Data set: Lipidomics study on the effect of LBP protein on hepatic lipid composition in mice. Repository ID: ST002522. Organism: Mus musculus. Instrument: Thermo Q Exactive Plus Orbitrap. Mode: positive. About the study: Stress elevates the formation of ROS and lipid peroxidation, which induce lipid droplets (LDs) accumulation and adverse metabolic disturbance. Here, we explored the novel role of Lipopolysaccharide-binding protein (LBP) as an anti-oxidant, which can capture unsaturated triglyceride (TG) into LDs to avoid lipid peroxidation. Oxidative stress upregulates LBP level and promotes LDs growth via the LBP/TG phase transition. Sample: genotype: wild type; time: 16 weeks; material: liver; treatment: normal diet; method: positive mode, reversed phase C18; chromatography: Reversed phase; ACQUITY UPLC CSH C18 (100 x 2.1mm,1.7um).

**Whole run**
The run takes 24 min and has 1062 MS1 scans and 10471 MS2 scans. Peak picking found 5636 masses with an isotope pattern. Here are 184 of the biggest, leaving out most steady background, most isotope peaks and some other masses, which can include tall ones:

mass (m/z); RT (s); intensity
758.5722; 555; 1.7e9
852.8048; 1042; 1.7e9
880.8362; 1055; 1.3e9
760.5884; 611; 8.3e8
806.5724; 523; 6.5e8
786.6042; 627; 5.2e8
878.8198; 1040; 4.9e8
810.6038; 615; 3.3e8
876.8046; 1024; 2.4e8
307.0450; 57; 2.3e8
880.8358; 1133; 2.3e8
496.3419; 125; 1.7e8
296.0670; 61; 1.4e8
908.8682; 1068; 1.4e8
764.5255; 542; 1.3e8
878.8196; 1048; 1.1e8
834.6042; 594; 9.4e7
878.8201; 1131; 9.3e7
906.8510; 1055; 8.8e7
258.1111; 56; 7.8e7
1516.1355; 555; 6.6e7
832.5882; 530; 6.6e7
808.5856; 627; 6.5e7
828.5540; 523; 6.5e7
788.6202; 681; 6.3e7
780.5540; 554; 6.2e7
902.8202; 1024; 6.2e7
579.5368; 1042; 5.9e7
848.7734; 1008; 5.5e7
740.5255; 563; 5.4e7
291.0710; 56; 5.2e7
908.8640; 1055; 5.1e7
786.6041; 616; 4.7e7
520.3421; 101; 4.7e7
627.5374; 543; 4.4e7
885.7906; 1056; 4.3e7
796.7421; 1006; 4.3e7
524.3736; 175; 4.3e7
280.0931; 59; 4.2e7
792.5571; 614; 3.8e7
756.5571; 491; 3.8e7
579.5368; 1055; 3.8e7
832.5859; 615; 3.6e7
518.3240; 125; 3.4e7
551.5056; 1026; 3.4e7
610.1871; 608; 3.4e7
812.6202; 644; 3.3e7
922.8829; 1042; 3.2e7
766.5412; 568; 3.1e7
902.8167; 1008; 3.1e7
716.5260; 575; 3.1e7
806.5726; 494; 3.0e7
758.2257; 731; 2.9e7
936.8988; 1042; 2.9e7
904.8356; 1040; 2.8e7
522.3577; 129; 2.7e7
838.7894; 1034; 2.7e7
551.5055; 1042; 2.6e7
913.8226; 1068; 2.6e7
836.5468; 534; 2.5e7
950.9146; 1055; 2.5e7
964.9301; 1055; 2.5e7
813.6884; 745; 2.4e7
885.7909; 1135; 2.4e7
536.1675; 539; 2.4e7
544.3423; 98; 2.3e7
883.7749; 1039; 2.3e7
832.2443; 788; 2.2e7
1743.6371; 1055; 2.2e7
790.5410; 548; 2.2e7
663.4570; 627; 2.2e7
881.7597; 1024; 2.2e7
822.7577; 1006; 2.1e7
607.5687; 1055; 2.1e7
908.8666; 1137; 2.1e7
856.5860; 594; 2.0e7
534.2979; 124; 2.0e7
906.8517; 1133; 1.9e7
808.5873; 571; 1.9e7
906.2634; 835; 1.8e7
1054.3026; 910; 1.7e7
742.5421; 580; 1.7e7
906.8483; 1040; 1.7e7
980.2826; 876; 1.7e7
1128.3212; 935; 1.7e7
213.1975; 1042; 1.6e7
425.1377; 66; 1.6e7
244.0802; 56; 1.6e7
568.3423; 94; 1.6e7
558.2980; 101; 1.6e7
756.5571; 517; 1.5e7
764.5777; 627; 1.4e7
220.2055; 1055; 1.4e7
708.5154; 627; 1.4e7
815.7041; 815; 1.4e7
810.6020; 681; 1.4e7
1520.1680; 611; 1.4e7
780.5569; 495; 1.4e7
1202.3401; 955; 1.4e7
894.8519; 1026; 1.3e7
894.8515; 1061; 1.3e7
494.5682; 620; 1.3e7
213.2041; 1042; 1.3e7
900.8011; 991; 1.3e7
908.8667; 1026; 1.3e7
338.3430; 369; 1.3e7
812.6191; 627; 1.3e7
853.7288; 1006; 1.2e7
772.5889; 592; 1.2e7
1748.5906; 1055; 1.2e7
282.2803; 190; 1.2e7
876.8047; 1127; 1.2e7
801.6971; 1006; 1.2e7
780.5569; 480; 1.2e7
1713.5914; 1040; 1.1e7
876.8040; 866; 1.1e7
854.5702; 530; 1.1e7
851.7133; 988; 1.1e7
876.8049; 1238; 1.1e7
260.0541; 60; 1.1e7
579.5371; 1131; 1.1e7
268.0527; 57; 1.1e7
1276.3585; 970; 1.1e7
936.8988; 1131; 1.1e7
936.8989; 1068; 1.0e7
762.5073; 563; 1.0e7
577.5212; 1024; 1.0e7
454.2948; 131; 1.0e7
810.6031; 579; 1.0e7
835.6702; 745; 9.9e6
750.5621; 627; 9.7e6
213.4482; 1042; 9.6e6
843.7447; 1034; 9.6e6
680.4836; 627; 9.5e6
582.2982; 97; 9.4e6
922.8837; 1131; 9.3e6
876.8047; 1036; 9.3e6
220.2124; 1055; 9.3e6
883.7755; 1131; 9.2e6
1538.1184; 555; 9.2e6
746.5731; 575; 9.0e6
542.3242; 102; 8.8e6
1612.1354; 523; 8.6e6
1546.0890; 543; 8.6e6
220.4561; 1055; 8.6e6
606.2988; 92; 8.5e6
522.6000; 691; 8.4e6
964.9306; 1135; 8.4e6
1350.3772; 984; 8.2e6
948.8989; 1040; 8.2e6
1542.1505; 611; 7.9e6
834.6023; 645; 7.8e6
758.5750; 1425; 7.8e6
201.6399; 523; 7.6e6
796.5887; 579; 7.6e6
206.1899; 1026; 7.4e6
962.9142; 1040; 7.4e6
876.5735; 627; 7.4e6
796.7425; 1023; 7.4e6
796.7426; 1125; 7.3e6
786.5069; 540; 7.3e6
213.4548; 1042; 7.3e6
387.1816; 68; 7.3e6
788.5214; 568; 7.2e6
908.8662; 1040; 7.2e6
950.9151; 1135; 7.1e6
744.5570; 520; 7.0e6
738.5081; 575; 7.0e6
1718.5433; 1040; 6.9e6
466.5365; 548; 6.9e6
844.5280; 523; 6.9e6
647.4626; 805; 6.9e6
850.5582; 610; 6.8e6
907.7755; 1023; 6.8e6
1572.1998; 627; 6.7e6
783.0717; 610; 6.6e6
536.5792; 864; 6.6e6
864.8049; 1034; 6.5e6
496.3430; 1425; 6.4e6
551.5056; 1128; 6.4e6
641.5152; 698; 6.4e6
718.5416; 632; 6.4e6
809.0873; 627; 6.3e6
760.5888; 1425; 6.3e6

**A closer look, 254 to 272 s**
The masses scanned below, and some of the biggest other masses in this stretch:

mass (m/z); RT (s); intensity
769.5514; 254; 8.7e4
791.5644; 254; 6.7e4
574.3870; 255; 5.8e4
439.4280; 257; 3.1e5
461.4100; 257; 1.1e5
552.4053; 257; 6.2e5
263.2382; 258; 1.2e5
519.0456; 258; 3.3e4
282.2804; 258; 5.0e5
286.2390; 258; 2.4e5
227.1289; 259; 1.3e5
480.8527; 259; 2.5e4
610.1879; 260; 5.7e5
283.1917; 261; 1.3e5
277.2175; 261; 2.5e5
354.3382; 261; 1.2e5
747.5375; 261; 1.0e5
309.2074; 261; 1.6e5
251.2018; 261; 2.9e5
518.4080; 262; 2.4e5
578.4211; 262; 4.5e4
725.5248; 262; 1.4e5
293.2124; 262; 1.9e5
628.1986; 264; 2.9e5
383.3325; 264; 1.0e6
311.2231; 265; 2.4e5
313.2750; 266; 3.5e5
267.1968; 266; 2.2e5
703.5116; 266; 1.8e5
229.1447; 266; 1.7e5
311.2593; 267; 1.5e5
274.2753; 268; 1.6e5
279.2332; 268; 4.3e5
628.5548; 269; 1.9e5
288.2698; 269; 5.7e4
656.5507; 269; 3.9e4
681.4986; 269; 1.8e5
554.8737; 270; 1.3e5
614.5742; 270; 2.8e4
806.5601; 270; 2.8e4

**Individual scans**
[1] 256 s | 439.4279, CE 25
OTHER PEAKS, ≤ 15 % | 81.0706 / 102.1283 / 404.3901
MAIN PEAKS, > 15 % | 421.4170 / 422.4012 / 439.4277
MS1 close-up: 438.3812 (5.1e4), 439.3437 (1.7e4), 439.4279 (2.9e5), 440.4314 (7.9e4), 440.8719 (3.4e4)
Composition C27H55N2O2+; not identified further.

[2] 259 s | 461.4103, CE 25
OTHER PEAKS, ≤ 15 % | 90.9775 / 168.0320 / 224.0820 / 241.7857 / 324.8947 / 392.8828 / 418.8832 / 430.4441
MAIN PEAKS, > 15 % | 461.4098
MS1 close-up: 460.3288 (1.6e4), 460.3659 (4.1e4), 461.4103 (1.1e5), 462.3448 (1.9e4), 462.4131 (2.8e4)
Composition C27H54N2NaO2+; not identified further. This ion alone may not settle the call.

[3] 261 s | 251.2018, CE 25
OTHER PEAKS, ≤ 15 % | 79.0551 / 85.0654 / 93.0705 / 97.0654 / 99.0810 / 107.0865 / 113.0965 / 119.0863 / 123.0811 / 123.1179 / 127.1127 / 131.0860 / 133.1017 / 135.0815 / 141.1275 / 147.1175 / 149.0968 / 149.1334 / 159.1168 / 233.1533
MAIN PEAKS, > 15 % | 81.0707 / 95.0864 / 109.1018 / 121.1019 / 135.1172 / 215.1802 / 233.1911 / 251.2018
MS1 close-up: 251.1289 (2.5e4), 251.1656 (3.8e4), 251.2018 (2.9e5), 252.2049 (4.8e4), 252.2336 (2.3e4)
Composition C16H27O2+; not identified further.
Peak formulas, by exact mass: 79.0551 = C6H7+; 81.0707 = C6H9+; 85.0654 = C5H9O+; 93.0705 = C7H9+; 95.0864 = C7H11+; 97.0654 = C6H9O+; 99.0810 = C6H11O+; 107.0865 = C8H11+; 109.1018 = C8H13+; 113.0965 = C7H13O+; 119.0863 = C9H11+; 121.1019 = C9H13+; 123.0811 = C8H11O+; 123.1179 = C9H15+; 127.1127 = C8H15O+; 131.0860 = C10H11+; 133.1017 = C10H13+; 135.0815 = C9H11O+; 135.1172 = C10H15+; 147.1175 = C11H15+; 149.0968 = C10H13O+; 149.1334 = C11H17+; 233.1911 = C16H25O+ (H2O lost); 251.2018 = precursor

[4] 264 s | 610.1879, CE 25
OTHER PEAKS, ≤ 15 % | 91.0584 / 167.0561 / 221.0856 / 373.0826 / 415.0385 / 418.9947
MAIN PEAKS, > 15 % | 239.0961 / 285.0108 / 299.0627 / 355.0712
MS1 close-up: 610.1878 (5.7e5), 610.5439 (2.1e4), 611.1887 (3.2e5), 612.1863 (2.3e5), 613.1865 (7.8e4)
Likely siloxane background ion.

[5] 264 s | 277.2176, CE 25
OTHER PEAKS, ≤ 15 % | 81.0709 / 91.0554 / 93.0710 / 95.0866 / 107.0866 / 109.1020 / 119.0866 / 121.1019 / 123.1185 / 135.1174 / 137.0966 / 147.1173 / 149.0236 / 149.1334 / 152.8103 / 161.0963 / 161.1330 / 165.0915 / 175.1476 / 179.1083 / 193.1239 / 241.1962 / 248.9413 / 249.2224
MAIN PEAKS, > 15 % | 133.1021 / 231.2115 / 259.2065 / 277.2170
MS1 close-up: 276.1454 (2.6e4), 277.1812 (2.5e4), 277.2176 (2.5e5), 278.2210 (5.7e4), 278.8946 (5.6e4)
Composition C18H29O2+; not identified further.
Peak formulas, by exact mass: 81.0709 = C6H9+; 91.0554 = C7H7+; 93.0710 = C7H9+; 95.0866 = C7H11+; 107.0866 = C8H11+; 109.1020 = C8H13+; 119.0866 = C9H11+; 121.1019 = C9H13+; 123.1185 = C9H15+; 133.1021 = C10H13+; 135.1174 = C10H15+; 137.0966 = C9H13O+; 147.1173 = C11H15+; 149.1334 = C11H17+; 161.1330 = C12H17+; 165.0915 = C10H13O2+; 179.1083 = C11H15O2+ (C7H14 lost); 193.1239 = C12H17O2+ (C6H12 lost); 241.1962 = C18H25+ (2 H2O lost); 277.2170 = precursor

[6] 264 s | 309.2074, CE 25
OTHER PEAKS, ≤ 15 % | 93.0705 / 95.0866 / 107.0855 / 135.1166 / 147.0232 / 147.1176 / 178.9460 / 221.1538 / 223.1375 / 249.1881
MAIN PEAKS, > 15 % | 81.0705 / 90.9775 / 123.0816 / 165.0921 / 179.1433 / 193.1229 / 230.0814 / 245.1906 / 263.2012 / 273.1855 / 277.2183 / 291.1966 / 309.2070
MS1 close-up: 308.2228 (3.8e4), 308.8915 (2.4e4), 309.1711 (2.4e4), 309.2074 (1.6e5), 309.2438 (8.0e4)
Ion formula probably C18H29O4+. This spectrum alone may not be enough to confirm it.

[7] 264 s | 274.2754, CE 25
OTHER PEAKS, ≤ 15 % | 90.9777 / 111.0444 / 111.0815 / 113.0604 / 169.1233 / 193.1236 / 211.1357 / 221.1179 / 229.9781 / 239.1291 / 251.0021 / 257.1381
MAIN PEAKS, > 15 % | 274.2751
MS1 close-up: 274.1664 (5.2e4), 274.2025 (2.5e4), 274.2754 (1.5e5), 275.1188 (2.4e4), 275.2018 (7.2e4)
Ion formula probably C16H36NO2+.

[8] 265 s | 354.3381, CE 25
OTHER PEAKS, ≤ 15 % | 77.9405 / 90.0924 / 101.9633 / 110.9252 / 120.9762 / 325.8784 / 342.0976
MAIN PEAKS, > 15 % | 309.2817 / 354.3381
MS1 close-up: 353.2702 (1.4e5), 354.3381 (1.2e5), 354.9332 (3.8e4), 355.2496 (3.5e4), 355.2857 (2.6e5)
Composition C22H44NO2+; not identified further. A better scan would help confirm this.
Peak formulas, by exact mass: 90.0924 = C4H12NO+; 309.2817 = C20H37O2+ (C2H7N lost); 354.3381 = precursor

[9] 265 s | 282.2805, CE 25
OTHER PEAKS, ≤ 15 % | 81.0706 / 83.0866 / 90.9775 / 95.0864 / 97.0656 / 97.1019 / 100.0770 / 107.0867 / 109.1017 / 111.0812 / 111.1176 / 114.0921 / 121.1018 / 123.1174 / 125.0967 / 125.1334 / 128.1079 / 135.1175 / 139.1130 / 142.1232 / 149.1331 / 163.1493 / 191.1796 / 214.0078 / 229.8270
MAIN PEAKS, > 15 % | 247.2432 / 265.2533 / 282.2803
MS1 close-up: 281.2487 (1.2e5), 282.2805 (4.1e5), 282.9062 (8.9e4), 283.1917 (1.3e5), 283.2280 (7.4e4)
Composition C18H36NO+; not identified further. Likely class: Fatty Acyls.
Peak formulas, by exact mass: 81.0706 = C6H9+; 83.0866 = C6H11+; 95.0864 = C7H11+; 97.0656 = C6H9O+; 97.1019 = C7H13+; 100.0770 = C5H10NO+; 107.0867 = C8H11+; 109.1017 = C8H13+; 111.0812 = C7H11O+; 111.1176 = C8H15+; 114.0921 = C6H12NO+; 121.1018 = C9H13+; 123.1174 = C9H15+; 125.0967 = C8H13O+; 125.1334 = C9H17+; 128.1079 = C7H14NO+; 135.1175 = C10H15+; 139.1130 = C9H15O+; 142.1232 = C8H16NO+; 149.1331 = C11H17+; 247.2432 = C18H31+ (H2O + NH3 lost); 282.2803 = precursor

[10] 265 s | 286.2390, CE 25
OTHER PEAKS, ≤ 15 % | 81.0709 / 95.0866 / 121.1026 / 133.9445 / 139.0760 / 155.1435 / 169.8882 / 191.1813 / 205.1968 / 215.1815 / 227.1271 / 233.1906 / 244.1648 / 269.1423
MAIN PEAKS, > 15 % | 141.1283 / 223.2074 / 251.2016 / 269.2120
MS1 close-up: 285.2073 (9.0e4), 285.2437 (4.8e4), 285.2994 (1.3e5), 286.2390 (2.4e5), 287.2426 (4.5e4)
C16H32NO3+; most likely C16H28O3 as [M+NH4]+. No structure assigned.

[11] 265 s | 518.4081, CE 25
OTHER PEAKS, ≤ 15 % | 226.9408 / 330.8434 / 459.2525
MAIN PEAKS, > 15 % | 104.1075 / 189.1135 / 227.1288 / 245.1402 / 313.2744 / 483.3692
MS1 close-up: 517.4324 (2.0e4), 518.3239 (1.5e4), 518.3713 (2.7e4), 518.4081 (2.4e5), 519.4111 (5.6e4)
Ion formula probably C28H56NO7+. This spectrum alone may not be enough to confirm it.

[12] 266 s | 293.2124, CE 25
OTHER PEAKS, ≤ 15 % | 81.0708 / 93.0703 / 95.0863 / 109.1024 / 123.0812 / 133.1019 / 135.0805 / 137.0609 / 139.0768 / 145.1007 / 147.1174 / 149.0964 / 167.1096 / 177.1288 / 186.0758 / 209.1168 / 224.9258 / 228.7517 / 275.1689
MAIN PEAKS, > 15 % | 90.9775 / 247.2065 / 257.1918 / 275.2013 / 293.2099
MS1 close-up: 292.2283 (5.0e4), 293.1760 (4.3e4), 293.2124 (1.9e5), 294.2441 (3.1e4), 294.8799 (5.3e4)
Neutral losses: 2 H2O to 257.1918, CH2O2 to 247.2065. By mass alone: 139.0768 C8H11O2+, 133.1019 C10H13+, 123.0812 C8H11O+, 109.1024 C8H13+, 95.0863 C7H11+, 93.0703 C7H9+, 81.0708 C6H9+.

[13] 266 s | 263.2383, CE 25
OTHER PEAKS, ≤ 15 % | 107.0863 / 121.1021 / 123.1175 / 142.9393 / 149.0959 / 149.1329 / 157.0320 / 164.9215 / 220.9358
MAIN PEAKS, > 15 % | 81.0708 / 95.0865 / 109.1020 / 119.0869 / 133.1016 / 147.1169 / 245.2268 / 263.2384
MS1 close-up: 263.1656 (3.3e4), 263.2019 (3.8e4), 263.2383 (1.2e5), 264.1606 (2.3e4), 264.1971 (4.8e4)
Composition C18H31O+; not identified further.
Peak formulas, by exact mass: 81.0708 = C6H9+; 95.0865 = C7H11+; 107.0863 = C8H11+; 109.1020 = C8H13+; 119.0869 = C9H11+; 121.1021 = C9H13+; 123.1175 = C9H15+; 133.1016 = C10H13+; 149.1329 = C11H17+; 263.2384 = precursor

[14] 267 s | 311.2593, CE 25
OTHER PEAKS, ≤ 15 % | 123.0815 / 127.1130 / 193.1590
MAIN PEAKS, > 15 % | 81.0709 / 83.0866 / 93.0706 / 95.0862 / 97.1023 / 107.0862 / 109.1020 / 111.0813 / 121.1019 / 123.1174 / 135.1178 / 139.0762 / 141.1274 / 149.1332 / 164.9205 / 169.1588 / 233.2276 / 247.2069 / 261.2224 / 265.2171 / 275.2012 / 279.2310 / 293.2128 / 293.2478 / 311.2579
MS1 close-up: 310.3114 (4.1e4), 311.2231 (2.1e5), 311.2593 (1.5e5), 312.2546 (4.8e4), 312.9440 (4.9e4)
Ion formula probably C19H35O3+. This spectrum alone may not be enough to confirm it. The spectrum may be mixed.
Peak formulas, by exact mass: 81.0709 = C6H9+; 83.0866 = C6H11+; 93.0706 = C7H9+; 95.0862 = C7H11+; 97.1023 = C7H13+; 107.0862 = C8H11+; 109.1020 = C8H13+; 111.0813 = C7H11O+; 121.1019 = C9H13+; 123.0815 = C8H11O+; 123.1174 = C9H15+; 127.1130 = C8H15O+; 135.1178 = C10H15+; 139.0762 = C8H11O2+; 149.1332 = C11H17+; 233.2276 = C17H29+ (C2H6O3 lost); 247.2069 = C17H27O+; 311.2579 = precursor

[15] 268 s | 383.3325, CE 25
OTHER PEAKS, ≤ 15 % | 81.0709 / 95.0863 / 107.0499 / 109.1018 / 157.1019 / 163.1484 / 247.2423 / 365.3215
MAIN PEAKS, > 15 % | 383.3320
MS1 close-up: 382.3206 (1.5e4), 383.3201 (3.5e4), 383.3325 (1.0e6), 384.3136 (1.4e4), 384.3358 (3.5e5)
Tentatively 3,5-cholestadien-7-one, CC(C)CCCC(C)C1CCC2C3C(=O)C=C4C=CCCC4(C)C3CCC12C (C27H42O, [M+H]+).
Structure candidates, most likely first: 3,5-cholestadien-7-one, CC(C)CCCC(C)C1CCC2C3C(=O)C=C4C=CCCC4(C)C3CCC12C as [M+H]+ (51%); CC(C)CCCC(C)C1CCC2C3=CC=C4CC(=O)CCC4(C)C3CCC21C as [M+H]+ (13%); 7-Oxocholesterol, CC(C)CCCC(C)C1CCC2C3C(=O)C=C4CC(O)CCC4(C)C3CCC12C as [M+H-H2O]+ (4%); CC(C)CCCC(C)C1CCC2C3C(C=O)=C4C=CCCC4(C)C3CCC12C as [M+H]+ (4%); other (28%)
Peak formulas, by exact mass: 81.0709 = C6H9+; 95.0863 = C7H11+; 107.0499 = C7H7O+; 109.1018 = C8H13+; 157.1019 = C12H13+; 383.3320 = precursor

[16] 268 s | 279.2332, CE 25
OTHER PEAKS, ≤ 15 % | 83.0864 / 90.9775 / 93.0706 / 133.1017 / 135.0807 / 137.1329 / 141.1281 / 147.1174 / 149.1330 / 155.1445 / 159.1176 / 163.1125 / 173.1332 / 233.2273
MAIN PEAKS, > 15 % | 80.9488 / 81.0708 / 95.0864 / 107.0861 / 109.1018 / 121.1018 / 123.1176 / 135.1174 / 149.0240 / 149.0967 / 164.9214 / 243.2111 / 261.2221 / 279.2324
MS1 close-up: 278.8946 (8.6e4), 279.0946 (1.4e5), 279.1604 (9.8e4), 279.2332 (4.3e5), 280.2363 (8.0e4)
Composition C18H31O2+; not identified further. The spectrum may be mixed.
Peak formulas, by exact mass: 81.0708 = C6H9+; 83.0864 = C6H11+; 93.0706 = C7H9+; 95.0864 = C7H11+; 107.0861 = C8H11+; 109.1018 = C8H13+; 121.1018 = C9H13+; 123.1176 = C9H15+; 133.1017 = C10H13+; 135.0807 = C9H11O+; 135.1174 = C10H15+; 137.1329 = C10H17+; 141.1281 = C9H17O+; 147.1174 = C11H15+; 149.0967 = C10H13O+; 149.1330 = C11H17+; 155.1445 = C10H19O+; 163.1125 = C11H15O+; 279.2324 = precursor

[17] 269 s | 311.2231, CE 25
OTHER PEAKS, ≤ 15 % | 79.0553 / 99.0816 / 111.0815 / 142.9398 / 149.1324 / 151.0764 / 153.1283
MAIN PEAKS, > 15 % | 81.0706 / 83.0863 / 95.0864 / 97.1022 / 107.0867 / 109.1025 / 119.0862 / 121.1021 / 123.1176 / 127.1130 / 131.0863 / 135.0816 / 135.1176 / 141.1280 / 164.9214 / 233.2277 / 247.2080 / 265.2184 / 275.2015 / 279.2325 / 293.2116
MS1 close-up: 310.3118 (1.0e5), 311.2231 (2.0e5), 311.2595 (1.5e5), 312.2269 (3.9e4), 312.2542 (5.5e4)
Composition C18H31O4+; not identified further. The spectrum may be mixed.
Peak formulas, by exact mass: 79.0553 = C6H7+; 81.0706 = C6H9+; 83.0863 = C6H11+; 95.0864 = C7H11+; 97.1022 = C7H13+; 99.0816 = C6H11O+; 107.0867 = C8H11+; 109.1025 = C8H13+; 111.0815 = C7H11O+; 119.0862 = C9H11+; 121.1021 = C9H13+; 123.1176 = C9H15+; 127.1130 = C8H15O+; 131.0863 = C10H11+; 135.0816 = C9H11O+; 135.1176 = C10H15+; 141.1280 = C9H17O+; 151.0764 = C9H11O2+; 153.1283 = C10H17O+; 233.2277 = C17H29+ (CH2O4 lost); 247.2080 = C17H27O+ (CH2O2 + H2O lost); 265.2184 = C17H29O2+ (CH2O2 lost)

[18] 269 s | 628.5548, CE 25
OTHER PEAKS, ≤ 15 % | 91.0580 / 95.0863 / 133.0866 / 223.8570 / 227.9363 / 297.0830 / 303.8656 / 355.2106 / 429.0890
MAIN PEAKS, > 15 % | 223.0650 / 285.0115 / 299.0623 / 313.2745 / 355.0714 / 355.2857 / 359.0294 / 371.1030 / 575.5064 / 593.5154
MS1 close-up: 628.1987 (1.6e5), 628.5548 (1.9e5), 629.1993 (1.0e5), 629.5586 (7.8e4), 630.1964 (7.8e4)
Likely siloxane background ion.

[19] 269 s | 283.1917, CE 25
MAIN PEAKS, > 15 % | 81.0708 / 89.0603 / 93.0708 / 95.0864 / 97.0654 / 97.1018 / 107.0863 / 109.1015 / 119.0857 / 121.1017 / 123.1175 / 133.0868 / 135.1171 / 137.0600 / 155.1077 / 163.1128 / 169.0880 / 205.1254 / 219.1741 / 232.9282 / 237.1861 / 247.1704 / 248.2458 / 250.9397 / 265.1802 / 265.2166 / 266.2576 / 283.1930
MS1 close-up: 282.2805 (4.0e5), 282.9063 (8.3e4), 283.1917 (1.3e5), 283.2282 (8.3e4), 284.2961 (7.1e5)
C16H27O4+; most likely C16H26O4 as [M+H]+. No structure assigned. The spectrum may be mixed.
Peak formulas, by exact mass: 81.0708 = C6H9+; 93.0708 = C7H9+; 95.0864 = C7H11+; 97.0654 = C6H9O+; 97.1018 = C7H13+; 107.0863 = C8H11+; 109.1015 = C8H13+; 119.0857 = C9H11+; 121.1017 = C9H13+; 123.1175 = C9H15+; 135.1171 = C10H15+; 137.0600 = C8H9O2+; 155.1077 = C9H15O2+; 163.1128 = C11H15O+; 169.0880 = C9H13O3+; 237.1861 = C15H25O2+ (CH2O2 lost); 247.1704 = C16H23O2+ (2 H2O lost); 283.1930 = precursor

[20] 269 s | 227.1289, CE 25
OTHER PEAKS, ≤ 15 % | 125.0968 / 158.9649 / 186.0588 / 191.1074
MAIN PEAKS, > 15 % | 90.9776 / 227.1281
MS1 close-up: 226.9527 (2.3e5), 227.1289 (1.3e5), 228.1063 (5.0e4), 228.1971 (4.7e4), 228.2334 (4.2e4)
Ion formula probably C12H19O4+. May be an in-source fragment. Much of the strong signal is not assigned to this ion. The spectrum may be mixed.

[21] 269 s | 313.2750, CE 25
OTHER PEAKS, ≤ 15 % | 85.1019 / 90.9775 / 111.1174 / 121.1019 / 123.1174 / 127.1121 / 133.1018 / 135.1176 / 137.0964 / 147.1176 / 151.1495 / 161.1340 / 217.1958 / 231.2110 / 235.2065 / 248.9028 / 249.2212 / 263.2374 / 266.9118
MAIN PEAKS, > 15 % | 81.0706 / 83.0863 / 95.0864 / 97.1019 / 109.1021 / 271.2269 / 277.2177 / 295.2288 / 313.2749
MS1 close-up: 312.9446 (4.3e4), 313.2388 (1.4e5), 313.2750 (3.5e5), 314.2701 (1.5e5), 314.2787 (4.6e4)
Composition C19H37O3+; not identified further. May be an in-source fragment.
Peak formulas, by exact mass: 81.0706 = C6H9+; 83.0863 = C6H11+; 85.1019 = C6H13+; 95.0864 = C7H11+; 97.1019 = C7H13+; 109.1021 = C8H13+; 111.1174 = C8H15+; 121.1019 = C9H13+; 123.1174 = C9H15+; 127.1121 = C8H15O+; 133.1018 = C10H13+; 135.1176 = C10H15+; 137.0964 = C9H13O+; 147.1176 = C11H15+; 151.1495 = C11H19+; 161.1340 = C12H17+; 313.2749 = precursor

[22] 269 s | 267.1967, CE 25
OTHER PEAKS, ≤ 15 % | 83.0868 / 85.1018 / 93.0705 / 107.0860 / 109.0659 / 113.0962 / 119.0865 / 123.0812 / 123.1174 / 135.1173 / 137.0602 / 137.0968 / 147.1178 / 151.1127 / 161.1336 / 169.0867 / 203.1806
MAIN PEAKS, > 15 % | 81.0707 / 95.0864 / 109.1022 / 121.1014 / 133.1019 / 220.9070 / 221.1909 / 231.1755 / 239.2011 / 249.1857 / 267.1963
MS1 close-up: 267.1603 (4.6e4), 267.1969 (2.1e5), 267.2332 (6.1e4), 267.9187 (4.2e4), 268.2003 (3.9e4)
Composition C16H27O3+; not identified further.
Peak formulas, by exact mass: 81.0707 = C6H9+; 83.0868 = C6H11+; 85.1018 = C6H13+; 93.0705 = C7H9+; 95.0864 = C7H11+; 107.0860 = C8H11+; 109.0659 = C7H9O+; 109.1022 = C8H13+; 113.0962 = C7H13O+; 119.0865 = C9H11+; 121.1014 = C9H13+; 123.0812 = C8H11O+; 123.1174 = C9H15+; 133.1019 = C10H13+; 135.1173 = C10H15+; 137.0602 = C8H9O2+; 137.0968 = C9H13O+; 147.1178 = C11H15+; 151.1127 = C10H15O+; 161.1336 = C12H17+; 169.0867 = C9H13O3+ (C7H14 lost); 203.1806 = C15H23+ (CH2O2 + H2O lost); 221.1909 = C15H25O+ (CH2O2 lost); 231.1755 = C16H23O+ (2 H2O lost); 267.1963 = precursor

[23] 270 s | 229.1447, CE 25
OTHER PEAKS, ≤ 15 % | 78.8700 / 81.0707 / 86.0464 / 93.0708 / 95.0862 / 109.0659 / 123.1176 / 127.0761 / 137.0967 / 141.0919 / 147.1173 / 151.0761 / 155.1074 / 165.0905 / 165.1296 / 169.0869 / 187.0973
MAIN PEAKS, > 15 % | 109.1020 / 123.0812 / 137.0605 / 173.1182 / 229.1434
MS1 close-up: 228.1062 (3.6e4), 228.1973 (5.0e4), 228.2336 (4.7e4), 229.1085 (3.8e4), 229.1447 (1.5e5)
Neutral losses: C3H6 to 187.0973. Ranked ion formulas (unconfirmed): C12H21O4+, score 0.82. The first would be C12H20O4 as [M+H]+. If C12H21O4+: assigned ions: 187.0973 C9H15O4+, 173.1182 C9H17O3+, 169.0869 C9H13O3+, 165.1296 C11H17O+, 155.1074 C9H15O2+, 151.0761 C9H11O2+, 147.1173 C11H15+, 141.0919 C8H13O2+, 137.0967 C9H13O+, 127.0761 C7H11O2+, 123.1176 C9H15+, 123.0812 C8H11O+, 109.1020 C8H13+, 109.0659 C7H9O+, 95.0862 C7H11+, 93.0708 C7H9+, 81.0707 C6H9+.

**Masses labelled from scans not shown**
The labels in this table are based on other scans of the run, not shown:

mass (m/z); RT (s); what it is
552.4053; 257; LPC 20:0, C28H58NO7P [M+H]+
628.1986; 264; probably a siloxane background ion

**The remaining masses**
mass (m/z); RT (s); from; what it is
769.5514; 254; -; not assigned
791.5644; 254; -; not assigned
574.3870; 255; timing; probably [M+Na]+ of the molecule that gives 552.4053 (LPC 20:0)
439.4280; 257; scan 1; probably C27H55N2O2+
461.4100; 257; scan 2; probably C27H54N2NaO2+
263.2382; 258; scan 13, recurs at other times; C18H31O+ (perhaps background, or a peak's tail)
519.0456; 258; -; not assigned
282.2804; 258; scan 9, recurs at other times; C18H36NO+ (perhaps background, or a peak's tail)
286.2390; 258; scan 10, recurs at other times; probably C16H28O3 [M+NH4]+ (perhaps background, or a peak's tail)
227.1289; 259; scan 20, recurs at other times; tentatively C12H19O4+ (the spectrum may be mixed) (perhaps background, or a peak's tail)
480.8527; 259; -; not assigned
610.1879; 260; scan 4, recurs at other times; probably a siloxane background ion (perhaps background, or a peak's tail)
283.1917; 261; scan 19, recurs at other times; probably C16H26O4 [M+H]+ (the spectrum may be mixed) (perhaps background, or a peak's tail)
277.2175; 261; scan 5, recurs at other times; C18H29O2+ (perhaps background, or a peak's tail)
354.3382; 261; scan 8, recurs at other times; probably C22H44NO2+ (perhaps background, or a peak's tail)
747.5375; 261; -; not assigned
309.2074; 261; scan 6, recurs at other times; tentatively C18H29O4+ (perhaps background, or a peak's tail)
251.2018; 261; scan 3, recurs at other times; C16H27O2+ (perhaps background, or a peak's tail)
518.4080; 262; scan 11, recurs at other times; tentatively C28H56NO7+ (perhaps background, or a peak's tail)
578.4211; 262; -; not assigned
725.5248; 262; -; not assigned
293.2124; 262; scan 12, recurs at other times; not assigned (perhaps background, or a peak's tail)
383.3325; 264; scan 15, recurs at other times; tentatively 3,5-cholestadien-7-one, C27H42O [M+H]+ (perhaps background, or a peak's tail)
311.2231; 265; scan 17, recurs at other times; C18H31O4+ (the spectrum may be mixed) (perhaps background, or a peak's tail)
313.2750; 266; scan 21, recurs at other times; C19H37O3+ (perhaps background, or a peak's tail)
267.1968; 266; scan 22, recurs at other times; C16H27O3+ (perhaps background, or a peak's tail)
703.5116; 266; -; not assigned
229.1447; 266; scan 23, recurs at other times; not assigned (perhaps background, or a peak's tail)
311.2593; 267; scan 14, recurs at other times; tentatively C19H35O3+ (the spectrum may be mixed) (perhaps background, or a peak's tail)
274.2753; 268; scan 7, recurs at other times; tentatively C16H36NO2+ (perhaps background, or a peak's tail)
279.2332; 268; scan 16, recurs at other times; C18H31O2+ (the spectrum may be mixed) (perhaps background, or a peak's tail)
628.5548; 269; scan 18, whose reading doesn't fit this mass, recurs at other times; not assigned (perhaps background, or a peak's tail)
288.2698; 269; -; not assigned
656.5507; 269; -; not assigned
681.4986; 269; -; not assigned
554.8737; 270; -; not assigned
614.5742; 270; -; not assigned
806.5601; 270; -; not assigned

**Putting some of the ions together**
- At 257 s, 2 masses probably come from one molecule, LPC 20:0 (C28H58NO7P): 552.4053 [M+H]+ and 574.3870 [M+Na]+.